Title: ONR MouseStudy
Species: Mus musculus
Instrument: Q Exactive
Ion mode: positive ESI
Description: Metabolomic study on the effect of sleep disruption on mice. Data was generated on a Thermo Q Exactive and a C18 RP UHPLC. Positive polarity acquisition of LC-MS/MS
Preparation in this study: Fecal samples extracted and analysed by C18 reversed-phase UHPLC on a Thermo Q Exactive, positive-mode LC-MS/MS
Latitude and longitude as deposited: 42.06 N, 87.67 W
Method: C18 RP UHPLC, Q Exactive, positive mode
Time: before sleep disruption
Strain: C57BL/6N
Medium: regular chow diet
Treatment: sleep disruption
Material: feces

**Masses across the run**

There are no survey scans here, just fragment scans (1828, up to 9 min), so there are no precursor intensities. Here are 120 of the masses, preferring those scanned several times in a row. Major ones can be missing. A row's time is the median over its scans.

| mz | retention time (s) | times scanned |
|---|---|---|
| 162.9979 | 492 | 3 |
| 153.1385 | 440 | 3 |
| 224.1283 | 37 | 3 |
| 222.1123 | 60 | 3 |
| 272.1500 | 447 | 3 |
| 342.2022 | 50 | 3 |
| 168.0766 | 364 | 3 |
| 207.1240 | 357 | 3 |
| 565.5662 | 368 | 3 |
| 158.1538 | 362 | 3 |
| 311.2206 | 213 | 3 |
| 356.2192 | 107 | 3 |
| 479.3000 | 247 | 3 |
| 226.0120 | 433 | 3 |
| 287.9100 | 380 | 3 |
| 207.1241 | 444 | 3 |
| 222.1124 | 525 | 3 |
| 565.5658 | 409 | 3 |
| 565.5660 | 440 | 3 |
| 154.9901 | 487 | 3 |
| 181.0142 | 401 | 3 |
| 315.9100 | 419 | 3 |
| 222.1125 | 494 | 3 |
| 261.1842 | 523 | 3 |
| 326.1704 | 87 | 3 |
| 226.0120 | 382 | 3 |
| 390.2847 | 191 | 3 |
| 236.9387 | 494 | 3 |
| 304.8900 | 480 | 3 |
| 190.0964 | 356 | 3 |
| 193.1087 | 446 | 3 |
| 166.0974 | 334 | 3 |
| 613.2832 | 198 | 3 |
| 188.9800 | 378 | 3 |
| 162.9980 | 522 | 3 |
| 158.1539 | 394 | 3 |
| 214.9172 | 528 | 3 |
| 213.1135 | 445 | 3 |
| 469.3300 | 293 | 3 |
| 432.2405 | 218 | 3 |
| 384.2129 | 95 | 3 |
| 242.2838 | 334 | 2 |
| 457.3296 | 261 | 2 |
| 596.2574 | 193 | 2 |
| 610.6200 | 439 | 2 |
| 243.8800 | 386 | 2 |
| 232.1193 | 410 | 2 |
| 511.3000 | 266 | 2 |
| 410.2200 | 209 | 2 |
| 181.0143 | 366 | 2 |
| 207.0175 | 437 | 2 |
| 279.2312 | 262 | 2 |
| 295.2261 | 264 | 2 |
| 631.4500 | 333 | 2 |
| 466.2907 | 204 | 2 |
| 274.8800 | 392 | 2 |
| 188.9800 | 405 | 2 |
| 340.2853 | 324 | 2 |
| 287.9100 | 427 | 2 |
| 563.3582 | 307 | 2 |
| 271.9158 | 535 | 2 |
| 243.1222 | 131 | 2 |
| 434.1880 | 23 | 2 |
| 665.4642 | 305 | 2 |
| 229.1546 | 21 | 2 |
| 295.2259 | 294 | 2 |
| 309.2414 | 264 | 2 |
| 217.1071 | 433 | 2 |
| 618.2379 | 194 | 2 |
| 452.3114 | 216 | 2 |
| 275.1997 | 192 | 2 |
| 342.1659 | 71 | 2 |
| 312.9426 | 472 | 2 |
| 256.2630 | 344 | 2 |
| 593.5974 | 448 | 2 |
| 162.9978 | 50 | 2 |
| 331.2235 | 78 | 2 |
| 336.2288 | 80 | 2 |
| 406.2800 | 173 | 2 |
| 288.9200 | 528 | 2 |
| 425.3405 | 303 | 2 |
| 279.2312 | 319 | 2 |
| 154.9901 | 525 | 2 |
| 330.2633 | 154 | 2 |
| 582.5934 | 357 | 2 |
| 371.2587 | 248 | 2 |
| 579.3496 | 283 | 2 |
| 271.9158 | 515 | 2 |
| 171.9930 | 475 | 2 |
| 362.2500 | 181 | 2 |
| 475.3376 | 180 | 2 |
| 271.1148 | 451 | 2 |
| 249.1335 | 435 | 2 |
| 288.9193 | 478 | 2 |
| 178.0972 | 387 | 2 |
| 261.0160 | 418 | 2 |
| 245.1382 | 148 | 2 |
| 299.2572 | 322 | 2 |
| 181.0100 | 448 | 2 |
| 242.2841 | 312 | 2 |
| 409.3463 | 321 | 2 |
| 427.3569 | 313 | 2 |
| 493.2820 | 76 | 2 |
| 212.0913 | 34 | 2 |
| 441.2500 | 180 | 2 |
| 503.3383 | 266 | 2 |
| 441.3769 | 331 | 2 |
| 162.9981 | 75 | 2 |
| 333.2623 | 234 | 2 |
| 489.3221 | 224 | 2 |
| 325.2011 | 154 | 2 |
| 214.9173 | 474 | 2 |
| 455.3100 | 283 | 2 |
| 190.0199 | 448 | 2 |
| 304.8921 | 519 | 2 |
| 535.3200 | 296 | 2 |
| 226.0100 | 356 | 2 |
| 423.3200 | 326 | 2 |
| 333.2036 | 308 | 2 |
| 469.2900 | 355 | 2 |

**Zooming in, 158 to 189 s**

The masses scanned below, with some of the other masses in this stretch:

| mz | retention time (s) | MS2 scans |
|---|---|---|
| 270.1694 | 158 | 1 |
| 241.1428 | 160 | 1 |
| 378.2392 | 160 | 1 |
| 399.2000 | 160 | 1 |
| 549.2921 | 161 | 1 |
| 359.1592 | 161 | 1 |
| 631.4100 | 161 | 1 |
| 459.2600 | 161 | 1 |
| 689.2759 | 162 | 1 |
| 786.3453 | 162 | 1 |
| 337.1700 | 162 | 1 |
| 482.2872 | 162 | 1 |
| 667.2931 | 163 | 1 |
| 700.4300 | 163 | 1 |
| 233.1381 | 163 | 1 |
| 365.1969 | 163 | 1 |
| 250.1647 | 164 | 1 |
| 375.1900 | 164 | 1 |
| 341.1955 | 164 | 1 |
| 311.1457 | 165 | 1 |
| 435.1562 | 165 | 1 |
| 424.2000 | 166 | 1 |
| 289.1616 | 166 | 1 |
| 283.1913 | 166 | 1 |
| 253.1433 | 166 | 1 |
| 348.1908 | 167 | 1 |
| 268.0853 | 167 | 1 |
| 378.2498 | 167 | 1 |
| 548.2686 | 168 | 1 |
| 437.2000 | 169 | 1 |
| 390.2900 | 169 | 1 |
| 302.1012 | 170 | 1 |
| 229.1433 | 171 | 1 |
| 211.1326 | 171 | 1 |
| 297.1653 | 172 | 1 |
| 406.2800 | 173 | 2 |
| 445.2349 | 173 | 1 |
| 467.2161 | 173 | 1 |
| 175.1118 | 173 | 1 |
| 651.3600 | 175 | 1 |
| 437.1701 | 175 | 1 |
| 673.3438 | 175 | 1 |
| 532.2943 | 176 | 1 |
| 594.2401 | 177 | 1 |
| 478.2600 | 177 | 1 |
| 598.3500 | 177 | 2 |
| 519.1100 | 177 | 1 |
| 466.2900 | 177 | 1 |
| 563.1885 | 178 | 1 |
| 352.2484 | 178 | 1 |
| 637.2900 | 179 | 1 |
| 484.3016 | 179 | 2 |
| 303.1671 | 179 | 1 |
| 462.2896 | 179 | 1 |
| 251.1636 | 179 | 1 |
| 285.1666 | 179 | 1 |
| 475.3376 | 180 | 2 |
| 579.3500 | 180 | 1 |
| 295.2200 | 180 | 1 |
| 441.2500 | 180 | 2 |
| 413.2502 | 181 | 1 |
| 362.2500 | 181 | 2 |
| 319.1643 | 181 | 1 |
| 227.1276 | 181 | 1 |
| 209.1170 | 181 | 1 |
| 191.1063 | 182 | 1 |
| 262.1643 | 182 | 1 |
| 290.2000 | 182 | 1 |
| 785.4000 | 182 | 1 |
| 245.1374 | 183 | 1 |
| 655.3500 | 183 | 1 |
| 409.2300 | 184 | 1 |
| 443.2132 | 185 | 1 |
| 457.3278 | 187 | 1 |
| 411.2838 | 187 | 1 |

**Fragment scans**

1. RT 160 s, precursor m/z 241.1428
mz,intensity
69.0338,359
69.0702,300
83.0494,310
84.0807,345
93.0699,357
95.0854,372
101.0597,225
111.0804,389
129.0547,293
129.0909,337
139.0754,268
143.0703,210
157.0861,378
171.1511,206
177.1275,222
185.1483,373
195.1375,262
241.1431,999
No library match. Formula: undetermined. Losses from the precursor: CH2O2 to 195.1375, CH2O2 + H2O to 177.1275, C6H10O4 to 95.0854. Low-mass fragments fit 95.0854 C7H11+, 93.0699 C7H9+, 84.0807 C5H10N+, 83.0494 C5H7O+, 69.0702 C5H9+, 69.0338 C4H5O+.

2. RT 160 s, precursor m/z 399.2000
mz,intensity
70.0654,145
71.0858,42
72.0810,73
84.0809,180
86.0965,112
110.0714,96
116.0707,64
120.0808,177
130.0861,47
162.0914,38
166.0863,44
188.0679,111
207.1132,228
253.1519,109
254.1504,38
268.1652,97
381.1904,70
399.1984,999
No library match. Formula: undetermined. Losses from the precursor: H2O to 381.1904. Low-mass fragments fit 120.0808 C8H10N+, 116.0707 C5H10NO2+, 86.0965 C5H12N+, 84.0809 C5H10N+, 72.0810 C4H10N+, 71.0858 C5H11+, 70.0654 C4H8N+.

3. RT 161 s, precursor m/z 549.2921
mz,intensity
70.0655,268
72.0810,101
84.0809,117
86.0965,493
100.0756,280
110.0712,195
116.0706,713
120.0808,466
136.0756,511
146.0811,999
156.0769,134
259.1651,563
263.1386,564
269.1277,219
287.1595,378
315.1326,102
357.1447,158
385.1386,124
C27H41N4O8+; most likely C27H40N4O8 as [M+H]+. No structure assigned. Estimated probability 0.70.
Peak assignments: m/z 357.1447 C19H21N2O5+ | m/z 315.1326 C17H19N2O4+ | m/z 287.1595 C13H23N2O5+ | m/z 269.1277 C16H17N2O2+ | m/z 263.1386 C14H19N2O3+ | m/z 259.1651 C12H23N2O4+ | m/z 156.0769 C6H10N3O2+ | m/z 146.0811 C6H12NO3+ | m/z 136.0756 C8H10NO+ | m/z 120.0808 C8H10N+ | m/z 116.0706 C5H10NO2+ | m/z 110.0712 C5H8N3+ | m/z 100.0756 C5H10NO+ | m/z 86.0965 C5H12N+ | m/z 84.0809 C5H10N+ | m/z 72.0810 C4H10N+ | m/z 70.0655 C4H8N+

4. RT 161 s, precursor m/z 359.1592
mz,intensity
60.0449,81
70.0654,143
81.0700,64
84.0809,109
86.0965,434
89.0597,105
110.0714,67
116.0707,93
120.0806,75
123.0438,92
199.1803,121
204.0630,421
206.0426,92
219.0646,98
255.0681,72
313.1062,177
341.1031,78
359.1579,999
Best ion formula, uncertain: C17H24N2NaO5+. A better scan would help confirm this. Estimated probability 0.79.
Peak assignments: m/z 359.1579 C17H24N2NaO5+ precursor | m/z 313.1062 C16H18NaO5+ loss of CH6N2 | m/z 219.0646 C12H11O4+ | m/z 206.0426 C8H9NNaO4+ | m/z 204.0630 C9H11NNaO3+ | m/z 123.0438 C7H7O2+ | m/z 120.0806 C8H10N+ | m/z 116.0707 C5H10NO2+ | m/z 86.0965 C5H12N+ | m/z 84.0809 C5H10N+ | m/z 81.0700 C6H9+ | m/z 70.0654 C4H8N+ | m/z 60.0449 C2H6NO+

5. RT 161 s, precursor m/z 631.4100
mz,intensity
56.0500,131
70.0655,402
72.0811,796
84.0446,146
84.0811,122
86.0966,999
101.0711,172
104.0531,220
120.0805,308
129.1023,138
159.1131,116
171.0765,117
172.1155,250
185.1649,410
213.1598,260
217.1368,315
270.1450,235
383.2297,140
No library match. Formula: undetermined. Low-mass fragments fit 120.0805 C8H10N+, 101.0711 C4H9N2O+, 86.0966 C5H12N+, 84.0811 C5H10N+, 84.0446 C4H6NO+, 72.0811 C4H10N+, 70.0655 C4H8N+, 56.0500 C3H6N+.

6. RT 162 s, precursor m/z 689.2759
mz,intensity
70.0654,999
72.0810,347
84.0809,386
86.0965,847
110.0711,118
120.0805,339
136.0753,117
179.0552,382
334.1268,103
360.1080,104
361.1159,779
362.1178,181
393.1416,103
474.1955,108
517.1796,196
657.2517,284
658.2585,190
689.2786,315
Best ion formula, uncertain: C34H42N4NaO10+. Estimated probability 0.52.
Peak assignments: m/z 689.2786 C34H42N4NaO10+ precursor | m/z 658.2585 C33H39N4NaO9+• | m/z 657.2517 C33H38N4NaO9+ loss of CH4O | m/z 360.1080 C18H18NO7+ | m/z 136.0753 C8H10NO+ | m/z 120.0805 C8H10N+ | m/z 110.0711 C5H8N3+ | m/z 86.0965 C5H12N+ | m/z 84.0809 C5H10N+ | m/z 72.0810 C4H10N+ | m/z 70.0654 C4H8N+

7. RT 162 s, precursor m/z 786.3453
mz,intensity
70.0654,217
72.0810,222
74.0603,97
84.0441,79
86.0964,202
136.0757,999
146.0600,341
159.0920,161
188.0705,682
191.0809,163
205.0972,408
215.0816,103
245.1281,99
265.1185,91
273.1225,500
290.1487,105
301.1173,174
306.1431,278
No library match. Formula: undetermined. Low-mass fragments fit 86.0964 C5H12N+, 84.0441 C4H6NO+, 74.0603 C3H8NO+, 72.0810 C4H10N+, 70.0654 C4H8N+.

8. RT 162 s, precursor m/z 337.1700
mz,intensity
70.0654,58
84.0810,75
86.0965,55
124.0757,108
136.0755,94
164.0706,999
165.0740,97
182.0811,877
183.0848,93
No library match. Formula: undetermined. Low-mass fragments fit 86.0965 C5H12N+, 84.0810 C5H10N+, 70.0654 C4H8N+.

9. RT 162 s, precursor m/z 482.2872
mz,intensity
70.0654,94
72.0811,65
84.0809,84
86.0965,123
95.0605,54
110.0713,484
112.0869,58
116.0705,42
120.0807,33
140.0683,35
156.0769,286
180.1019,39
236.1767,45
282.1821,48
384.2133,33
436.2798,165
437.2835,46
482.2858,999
Best ion formula, uncertain: C24H40N3O7+. The call may need more than this one scan. Estimated probability 0.67.
Peak assignments: m/z 482.2858 C24H40N3O7+ precursor | m/z 436.2798 C23H38N3O5+ loss of CH2O2 | m/z 384.2133 C18H30N3O6+ loss of C6H10O | m/z 282.1821 C14H24N3O3+ | m/z 236.1767 C13H22N3O+ | m/z 180.1019 C10H14NO2+ | m/z 156.0769 C6H10N3O2+ | m/z 120.0807 C8H10N+ | m/z 116.0705 C5H10NO2+ | m/z 112.0869 C5H10N3+ | m/z 110.0713 C5H8N3+ | m/z 95.0605 C5H7N2+ | m/z 86.0965 C5H12N+ | m/z 84.0809 C5H10N+ | m/z 72.0811 C4H10N+ | m/z 70.0654 C4H8N+

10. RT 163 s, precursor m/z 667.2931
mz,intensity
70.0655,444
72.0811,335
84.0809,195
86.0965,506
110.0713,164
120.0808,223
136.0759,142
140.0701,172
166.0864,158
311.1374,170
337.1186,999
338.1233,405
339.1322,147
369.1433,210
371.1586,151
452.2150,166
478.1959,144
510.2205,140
Best ion formula, uncertain: C34H43N4O10+. A better scan would help confirm this. Estimated probability 0.69.
Peak assignments: m/z 478.1959 C26H28N3O6+ | m/z 371.1586 C20H23N2O5+ | m/z 369.1433 C20H21N2O5+ | m/z 339.1322 C19H19N2O4+ | m/z 337.1186 C19H17N2O4+ | m/z 311.1374 C18H19N2O3+ | m/z 166.0864 C9H12NO2+ | m/z 140.0701 C7H10NO2+ | m/z 136.0759 C8H10NO+ | m/z 120.0808 C8H10N+ | m/z 110.0713 C5H8N3+ | m/z 86.0965 C5H12N+ | m/z 84.0809 C5H10N+ | m/z 72.0811 C4H10N+ | m/z 70.0655 C4H8N+

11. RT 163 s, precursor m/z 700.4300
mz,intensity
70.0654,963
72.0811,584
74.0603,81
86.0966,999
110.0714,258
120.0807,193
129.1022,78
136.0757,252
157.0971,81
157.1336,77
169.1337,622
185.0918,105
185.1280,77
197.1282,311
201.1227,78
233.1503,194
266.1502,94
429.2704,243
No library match. Formula: undetermined. Low-mass fragments fit 120.0807 C8H10N+, 86.0966 C5H12N+, 74.0603 C3H8NO+, 72.0811 C4H10N+, 70.0654 C4H8N+.

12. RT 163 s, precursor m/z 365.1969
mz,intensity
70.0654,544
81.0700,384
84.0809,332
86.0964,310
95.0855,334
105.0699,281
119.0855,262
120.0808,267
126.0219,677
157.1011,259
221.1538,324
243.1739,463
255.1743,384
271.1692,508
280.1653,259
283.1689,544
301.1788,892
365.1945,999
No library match. Candidate ion formulas, none certain: C21H25N4O2+, score 0.66. The first would be C21H24N4O2 as [M+H]+. Under C21H25N4O2+: fragments: 283.1689 C19H23O2+, 271.1692 C18H23O2+, 255.1743 C18H23O+, 243.1739 C17H23O+, 221.1538 C14H21O2+, 157.1011 C12H13+, 120.0808 C8H10N+, 119.0855 C9H11+, 105.0699 C8H9+, 95.0855 C7H11+, 86.0964 C5H12N+, 84.0809 C5H10N+, 81.0700 C6H9+, 70.0654 C4H8N+.

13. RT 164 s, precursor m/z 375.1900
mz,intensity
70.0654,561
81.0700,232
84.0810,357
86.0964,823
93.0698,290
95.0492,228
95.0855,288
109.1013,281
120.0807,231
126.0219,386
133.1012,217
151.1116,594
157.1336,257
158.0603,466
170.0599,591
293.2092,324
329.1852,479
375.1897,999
Best ion formula, uncertain: C20H27N2O5+. A better scan would help confirm this. Estimated probability 0.79.
Peak assignments: m/z 375.1897 C20H27N2O5+ precursor | m/z 329.1852 C19H25N2O3+ loss of CH2O2 | m/z 170.0599 C11H8NO+ | m/z 158.0603 C10H8NO+ | m/z 157.1336 C8H17N2O+ | m/z 151.1116 C10H15O+ | m/z 120.0807 C8H10N+ | m/z 109.1013 C8H13+ | m/z 95.0855 C7H11+ | m/z 95.0492 C6H7O+ | m/z 93.0698 C7H9+ | m/z 86.0964 C5H12N+ | m/z 84.0810 C5H10N+ | m/z 81.0700 C6H9+ | m/z 70.0654 C4H8N+

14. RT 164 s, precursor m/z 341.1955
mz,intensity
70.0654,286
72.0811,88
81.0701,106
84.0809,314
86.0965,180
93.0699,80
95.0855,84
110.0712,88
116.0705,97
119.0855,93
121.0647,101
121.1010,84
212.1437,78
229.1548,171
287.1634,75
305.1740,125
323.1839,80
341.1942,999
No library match. Formula: undetermined. Losses from the precursor: H2O to 323.1839, 2 H2O to 305.1740, 3 H2O to 287.1634. Low-mass fragments fit 119.0855 C9H11+, 116.0705 C5H10NO2+, 95.0855 C7H11+, 93.0699 C7H9+, 86.0965 C5H12N+, 84.0809 C5H10N+, 81.0701 C6H9+, 72.0811 C4H10N+, 70.0654 C4H8N+.

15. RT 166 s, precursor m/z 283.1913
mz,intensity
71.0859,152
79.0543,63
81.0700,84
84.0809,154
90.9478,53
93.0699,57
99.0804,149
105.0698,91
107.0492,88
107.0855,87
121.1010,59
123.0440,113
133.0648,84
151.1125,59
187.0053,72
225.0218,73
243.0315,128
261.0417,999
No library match. Formula: undetermined. Low-mass fragments fit 151.1125 C10H15O+, 107.0855 C8H11+, 105.0698 C8H9+, 93.0699 C7H9+, 84.0809 C5H10N+, 81.0700 C6H9+, 79.0543 C6H7+, 71.0859 C5H11+.

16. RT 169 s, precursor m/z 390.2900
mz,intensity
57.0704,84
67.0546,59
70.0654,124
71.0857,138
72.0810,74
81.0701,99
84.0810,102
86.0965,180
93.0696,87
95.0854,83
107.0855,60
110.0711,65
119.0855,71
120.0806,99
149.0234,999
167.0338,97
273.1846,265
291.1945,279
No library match. Formula: undetermined. Low-mass fragments fit 120.0806 C8H10N+, 119.0855 C9H11+, 107.0855 C8H11+, 95.0854 C7H11+, 93.0696 C7H9+, 86.0965 C5H12N+, 84.0810 C5H10N+, 81.0701 C6H9+, 72.0810 C4H10N+, 71.0857 C5H11+, 70.0654 C4H8N+, 67.0546 C5H7+, 57.0704 C4H9+.

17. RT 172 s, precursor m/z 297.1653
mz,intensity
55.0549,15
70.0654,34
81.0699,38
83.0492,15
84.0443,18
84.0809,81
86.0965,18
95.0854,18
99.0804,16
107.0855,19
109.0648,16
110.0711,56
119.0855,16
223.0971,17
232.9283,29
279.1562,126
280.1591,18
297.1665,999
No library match. Formula: undetermined. Losses from the precursor: H2O to 279.1562. Low-mass fragments fit 119.0855 C9H11+, 107.0855 C8H11+, 95.0854 C7H11+, 86.0965 C5H12N+, 84.0809 C5H10N+, 84.0443 C4H6NO+, 81.0699 C6H9+, 70.0654 C4H8N+, 55.0549 C4H7+.

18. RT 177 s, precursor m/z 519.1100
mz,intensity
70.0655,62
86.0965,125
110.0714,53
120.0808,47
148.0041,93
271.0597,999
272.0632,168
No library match. Formula: undetermined. Low-mass fragments fit 86.0965 C5H12N+, 70.0655 C4H8N+.

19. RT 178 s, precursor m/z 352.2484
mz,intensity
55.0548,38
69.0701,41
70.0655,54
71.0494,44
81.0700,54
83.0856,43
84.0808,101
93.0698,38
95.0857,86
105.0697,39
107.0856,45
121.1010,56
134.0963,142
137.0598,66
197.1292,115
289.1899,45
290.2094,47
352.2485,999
Best ion formula, uncertain: C20H34NO4+. Estimated probability 0.83.
Peak assignments: m/z 352.2485 C20H34NO4+ precursor | m/z 137.0598 C8H9O2+ | m/z 134.0963 C9H12N+ | m/z 107.0856 C8H11+ | m/z 105.0697 C8H9+ | m/z 95.0857 C7H11+ | m/z 93.0698 C7H9+ | m/z 84.0808 C5H10N+ | m/z 83.0856 C6H11+ | m/z 81.0700 C6H9+ | m/z 71.0494 C4H7O+ | m/z 70.0655 C4H8N+ | m/z 69.0701 C5H9+ | m/z 55.0548 C4H7+

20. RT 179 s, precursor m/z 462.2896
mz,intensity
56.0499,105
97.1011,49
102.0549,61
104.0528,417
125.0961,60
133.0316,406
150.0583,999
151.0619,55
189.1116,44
Best ion formula, uncertain: C23H44NO6S+. Estimated probability 0.72.
Peak assignments: m/z 189.1116 C9H17O4+ | m/z 150.0583 C5H12NO2S+ | m/z 133.0316 C5H9O2S+ | m/z 125.0961 C8H13O+ | m/z 104.0528 C4H10NS+ | m/z 102.0549 C4H8NO2+ | m/z 97.1011 C7H13+ | m/z 56.0499 C3H6N+

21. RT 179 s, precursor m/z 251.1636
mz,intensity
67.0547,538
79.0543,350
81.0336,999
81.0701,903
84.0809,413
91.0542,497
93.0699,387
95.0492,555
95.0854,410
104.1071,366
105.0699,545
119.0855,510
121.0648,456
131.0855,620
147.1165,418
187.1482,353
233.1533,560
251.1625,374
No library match. Formula: undetermined. Losses from the precursor: H2O to 233.1533, CH2O2 + H2O to 187.1482. Low-mass fragments fit 147.1165 C11H15+, 131.0855 C10H11+, 119.0855 C9H11+, 105.0699 C8H9+, 104.1071 C5H14NO+, 95.0854 C7H11+, 93.0699 C7H9+, 91.0542 C7H7+, 84.0809 C5H10N+, 81.0701 C6H9+, 79.0543 C6H7+, 67.0547 C5H7+.

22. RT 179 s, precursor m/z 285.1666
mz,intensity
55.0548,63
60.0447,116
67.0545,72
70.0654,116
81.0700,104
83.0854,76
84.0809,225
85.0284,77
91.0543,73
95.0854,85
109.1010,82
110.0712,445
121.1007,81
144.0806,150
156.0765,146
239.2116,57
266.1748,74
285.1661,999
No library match. Formula: undetermined. Low-mass fragments fit 144.0806 C10H10N+, 109.1010 C8H13+, 95.0854 C7H11+, 91.0543 C7H7+, 85.0284 C4H5O2+, 84.0809 C5H10N+, 83.0854 C6H11+, 81.0700 C6H9+, 70.0654 C4H8N+, 67.0545 C5H7+, 60.0447 C2H6NO+, 55.0548 C4H7+.

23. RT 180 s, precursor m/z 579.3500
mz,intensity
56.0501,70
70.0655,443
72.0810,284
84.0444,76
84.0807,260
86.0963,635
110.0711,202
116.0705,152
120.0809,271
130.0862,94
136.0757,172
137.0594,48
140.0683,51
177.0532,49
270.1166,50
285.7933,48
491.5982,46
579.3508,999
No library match. Formula: undetermined. Low-mass fragments fit 120.0809 C8H10N+, 116.0705 C5H10NO2+, 86.0963 C5H12N+, 84.0807 C5H10N+, 84.0444 C4H6NO+, 72.0810 C4H10N+, 70.0655 C4H8N+, 56.0501 C3H6N+.

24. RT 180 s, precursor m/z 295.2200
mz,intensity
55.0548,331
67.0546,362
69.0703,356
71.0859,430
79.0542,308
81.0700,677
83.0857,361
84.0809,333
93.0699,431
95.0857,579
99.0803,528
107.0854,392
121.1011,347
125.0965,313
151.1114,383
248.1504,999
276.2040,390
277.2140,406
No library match. Formula: undetermined. Low-mass fragments fit 107.0854 C8H11+, 95.0857 C7H11+, 93.0699 C7H9+, 84.0809 C5H10N+, 83.0857 C6H11+, 81.0700 C6H9+, 79.0542 C6H7+, 71.0859 C5H11+, 69.0703 C5H9+, 67.0546 C5H7+, 55.0548 C4H7+.

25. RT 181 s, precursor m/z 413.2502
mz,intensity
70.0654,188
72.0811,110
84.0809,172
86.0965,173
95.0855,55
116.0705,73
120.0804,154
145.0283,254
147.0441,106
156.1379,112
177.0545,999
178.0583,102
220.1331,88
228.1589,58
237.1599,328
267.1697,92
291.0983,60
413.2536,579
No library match. Formula: undetermined. Low-mass fragments fit 120.0804 C8H10N+, 116.0705 C5H10NO2+, 95.0855 C7H11+, 86.0965 C5H12N+, 84.0809 C5H10N+, 72.0811 C4H10N+, 70.0654 C4H8N+.

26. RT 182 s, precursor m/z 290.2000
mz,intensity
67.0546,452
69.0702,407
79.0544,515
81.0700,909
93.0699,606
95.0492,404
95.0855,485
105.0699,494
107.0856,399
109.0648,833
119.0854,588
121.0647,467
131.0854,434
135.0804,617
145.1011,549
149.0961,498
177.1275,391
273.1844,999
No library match. Formula: undetermined. Low-mass fragments fit 95.0855 C7H11+, 81.0700 C6H9+, 79.0544 C6H7+, 69.0702 C5H9+, 67.0546 C5H7+.

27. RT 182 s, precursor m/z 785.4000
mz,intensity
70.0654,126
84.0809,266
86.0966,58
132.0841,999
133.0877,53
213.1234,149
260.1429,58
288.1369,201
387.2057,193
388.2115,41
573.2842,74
C38H57N8O8S+; most likely C38H56N8O8S as [M+H]+. No structure assigned. Estimated probability 0.78.
Ranked candidates for C38H56N8O8S [M+H]+: CSCCC(C(=O)NC(CCC(N)=O)C(=O)NC(C(=O)NC(Cc1c[nH]c2ccccc12)C(=O)N1CCCC1C(=O)N1CCCC1C(=O)O)C(C)C)N(C)C (in silico), p=0.10 | not listed, p=0.90
Peak assignments: m/z 132.0841 C6H14NS+ | m/z 86.0966 C5H12N+ | m/z 84.0809 C5H10N+ | m/z 70.0654 C4H8N+

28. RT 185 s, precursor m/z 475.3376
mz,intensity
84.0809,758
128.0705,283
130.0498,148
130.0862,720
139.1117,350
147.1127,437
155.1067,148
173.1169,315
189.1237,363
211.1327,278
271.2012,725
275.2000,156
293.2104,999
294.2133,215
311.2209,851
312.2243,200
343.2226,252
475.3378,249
Best ion formula, uncertain: C24H47N2O7+. Estimated probability 0.59.
Peak assignments: m/z 475.3378 C24H47N2O7+ precursor | m/z 343.2226 C17H31N2O5+ | m/z 311.2209 C18H31O4+ | m/z 271.2012 C14H27N2O3+ | m/z 211.1327 C12H19O3+ | m/z 189.1237 C8H17N2O3+ | m/z 173.1169 C9H17O3+ | m/z 155.1067 C9H15O2+ | m/z 147.1127 C6H15N2O2+ | m/z 139.1117 C9H15O+ | m/z 130.0862 C6H12NO2+ | m/z 130.0498 C5H8NO3+ | m/z 128.0705 C6H10NO2+ | m/z 84.0809 C5H10N+

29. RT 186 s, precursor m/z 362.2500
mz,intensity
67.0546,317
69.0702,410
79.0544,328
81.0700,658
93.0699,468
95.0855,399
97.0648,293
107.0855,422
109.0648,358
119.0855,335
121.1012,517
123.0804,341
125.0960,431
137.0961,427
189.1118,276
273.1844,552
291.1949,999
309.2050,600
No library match. Formula: undetermined. Low-mass fragments fit 119.0855 C9H11+, 107.0855 C8H11+, 95.0855 C7H11+, 93.0699 C7H9+, 81.0700 C6H9+, 79.0544 C6H7+, 69.0702 C5H9+, 67.0546 C5H7+.

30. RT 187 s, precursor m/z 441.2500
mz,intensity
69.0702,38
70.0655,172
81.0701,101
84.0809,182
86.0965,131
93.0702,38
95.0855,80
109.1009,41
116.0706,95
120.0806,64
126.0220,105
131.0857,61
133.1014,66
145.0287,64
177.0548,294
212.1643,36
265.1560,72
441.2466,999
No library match. Candidate ion formulas, none certain: C24H33N4O4+, score 0.09. Low-mass fragments fit 131.0857 C10H11+, 120.0806 C8H10N+, 116.0706 C5H10NO2+, 109.1009 C8H13+, 95.0855 C7H11+, 93.0702 C7H9+, 86.0965 C5H12N+, 84.0809 C5H10N+, 81.0701 C6H9+, 70.0655 C4H8N+, 69.0702 C5H9+.

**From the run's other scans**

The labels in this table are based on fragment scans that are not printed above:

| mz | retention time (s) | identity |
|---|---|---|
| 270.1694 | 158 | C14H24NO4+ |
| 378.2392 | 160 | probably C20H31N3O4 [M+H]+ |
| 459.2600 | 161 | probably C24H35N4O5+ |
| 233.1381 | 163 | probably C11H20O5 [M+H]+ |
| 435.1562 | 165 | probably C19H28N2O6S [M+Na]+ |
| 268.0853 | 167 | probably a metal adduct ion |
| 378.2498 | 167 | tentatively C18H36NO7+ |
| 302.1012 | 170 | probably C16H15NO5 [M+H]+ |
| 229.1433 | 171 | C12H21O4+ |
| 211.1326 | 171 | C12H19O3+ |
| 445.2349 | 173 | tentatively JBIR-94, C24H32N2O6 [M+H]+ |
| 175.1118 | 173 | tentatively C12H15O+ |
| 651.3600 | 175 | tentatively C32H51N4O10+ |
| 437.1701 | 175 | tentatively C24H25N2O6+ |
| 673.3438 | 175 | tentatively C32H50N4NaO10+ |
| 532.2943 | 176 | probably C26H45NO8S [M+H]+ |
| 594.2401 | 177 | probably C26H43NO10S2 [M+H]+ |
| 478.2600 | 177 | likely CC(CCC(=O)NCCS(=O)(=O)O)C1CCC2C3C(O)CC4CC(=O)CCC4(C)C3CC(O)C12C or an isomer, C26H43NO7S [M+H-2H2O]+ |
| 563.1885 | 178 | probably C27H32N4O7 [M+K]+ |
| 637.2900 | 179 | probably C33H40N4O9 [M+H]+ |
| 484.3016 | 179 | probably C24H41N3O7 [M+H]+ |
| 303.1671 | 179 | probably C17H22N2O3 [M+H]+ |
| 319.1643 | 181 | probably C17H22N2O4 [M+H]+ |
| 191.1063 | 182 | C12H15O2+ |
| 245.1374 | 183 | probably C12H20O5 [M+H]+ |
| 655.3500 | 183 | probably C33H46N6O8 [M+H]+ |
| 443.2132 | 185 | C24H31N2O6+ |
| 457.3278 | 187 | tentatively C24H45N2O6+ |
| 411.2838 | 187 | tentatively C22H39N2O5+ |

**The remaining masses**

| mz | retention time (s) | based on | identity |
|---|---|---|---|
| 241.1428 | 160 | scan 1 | no label |
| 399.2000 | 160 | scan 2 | no label |
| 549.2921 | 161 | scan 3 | probably C27H40N4O8 [M+H]+ |
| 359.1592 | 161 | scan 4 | tentatively C17H24N2NaO5+ |
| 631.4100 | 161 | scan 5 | no label |
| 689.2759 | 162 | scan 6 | tentatively C34H42N4NaO10+ |
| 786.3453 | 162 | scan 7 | no label |
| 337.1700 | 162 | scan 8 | no label |
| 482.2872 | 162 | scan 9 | tentatively C24H40N3O7+ |
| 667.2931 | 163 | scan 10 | tentatively C34H43N4O10+ |
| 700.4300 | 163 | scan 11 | no label |
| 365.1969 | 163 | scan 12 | no label |
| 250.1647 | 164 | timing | probably [M+NH4]+ of the molecule that gives 233.1381 (C11H20O5) |
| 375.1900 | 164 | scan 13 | tentatively C20H27N2O5+ |
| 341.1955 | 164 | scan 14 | no label |
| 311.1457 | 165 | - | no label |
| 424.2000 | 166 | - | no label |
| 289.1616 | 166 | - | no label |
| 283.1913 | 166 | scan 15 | no label |
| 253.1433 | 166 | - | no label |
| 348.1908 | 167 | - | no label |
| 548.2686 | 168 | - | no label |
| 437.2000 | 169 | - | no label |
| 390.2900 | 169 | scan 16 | no label |
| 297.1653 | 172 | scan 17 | no label |
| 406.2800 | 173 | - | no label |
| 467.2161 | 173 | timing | probably [M+Na]+ of the molecule that gives 445.2349 (tentatively JBIR-94) |
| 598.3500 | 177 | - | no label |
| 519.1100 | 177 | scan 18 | no label |
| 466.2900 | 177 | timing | probably [M+H-H2O]+ of the molecule that gives 484.3016 (C24H41N3O7) |
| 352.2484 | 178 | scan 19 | tentatively C20H34NO4+ |
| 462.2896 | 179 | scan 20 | tentatively C23H44NO6S+ |
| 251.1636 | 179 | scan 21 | no label |
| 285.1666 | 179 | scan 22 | no label |
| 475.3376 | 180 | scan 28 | tentatively C24H47N2O7+ |
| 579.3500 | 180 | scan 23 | no label |
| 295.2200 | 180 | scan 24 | no label |
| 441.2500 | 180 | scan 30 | no label |
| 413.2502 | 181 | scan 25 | no label |
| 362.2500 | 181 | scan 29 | no label |
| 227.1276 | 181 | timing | probably [M+H-H2O]+ of the molecule that gives 245.1374 (C12H20O5) |
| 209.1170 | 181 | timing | probably [M+H-2H2O]+ of the molecule that gives 245.1374 (C12H20O5) |
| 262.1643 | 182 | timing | probably [M+NH4]+ of the molecule that gives 245.1374 (C12H20O5) |
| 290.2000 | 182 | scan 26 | no label |
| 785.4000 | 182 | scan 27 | probably C38H56N8O8S [M+H]+ |
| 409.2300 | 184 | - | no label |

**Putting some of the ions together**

- At 163 s, 2 masses probably come from one molecule, C11H20O5: 233.1381 [M+H]+ and 250.1647 [M+NH4]+.
- At 173 s, 2 masses probably come from one molecule, tentatively JBIR-94 (C24H32N2O6): 445.2349 [M+H]+ and 467.2161 [M+Na]+.
- At 179 s, 2 masses probably come from one molecule, C24H41N3O7: 484.3016 [M+H]+ and 466.2900 [M+H-H2O]+.
- At 183 s, 4 masses probably come from one molecule, C12H20O5: 245.1374 [M+H]+, 262.1643 [M+NH4]+, 227.1276 [M+H-H2O]+ and 209.1170 [M+H-2H2O]+.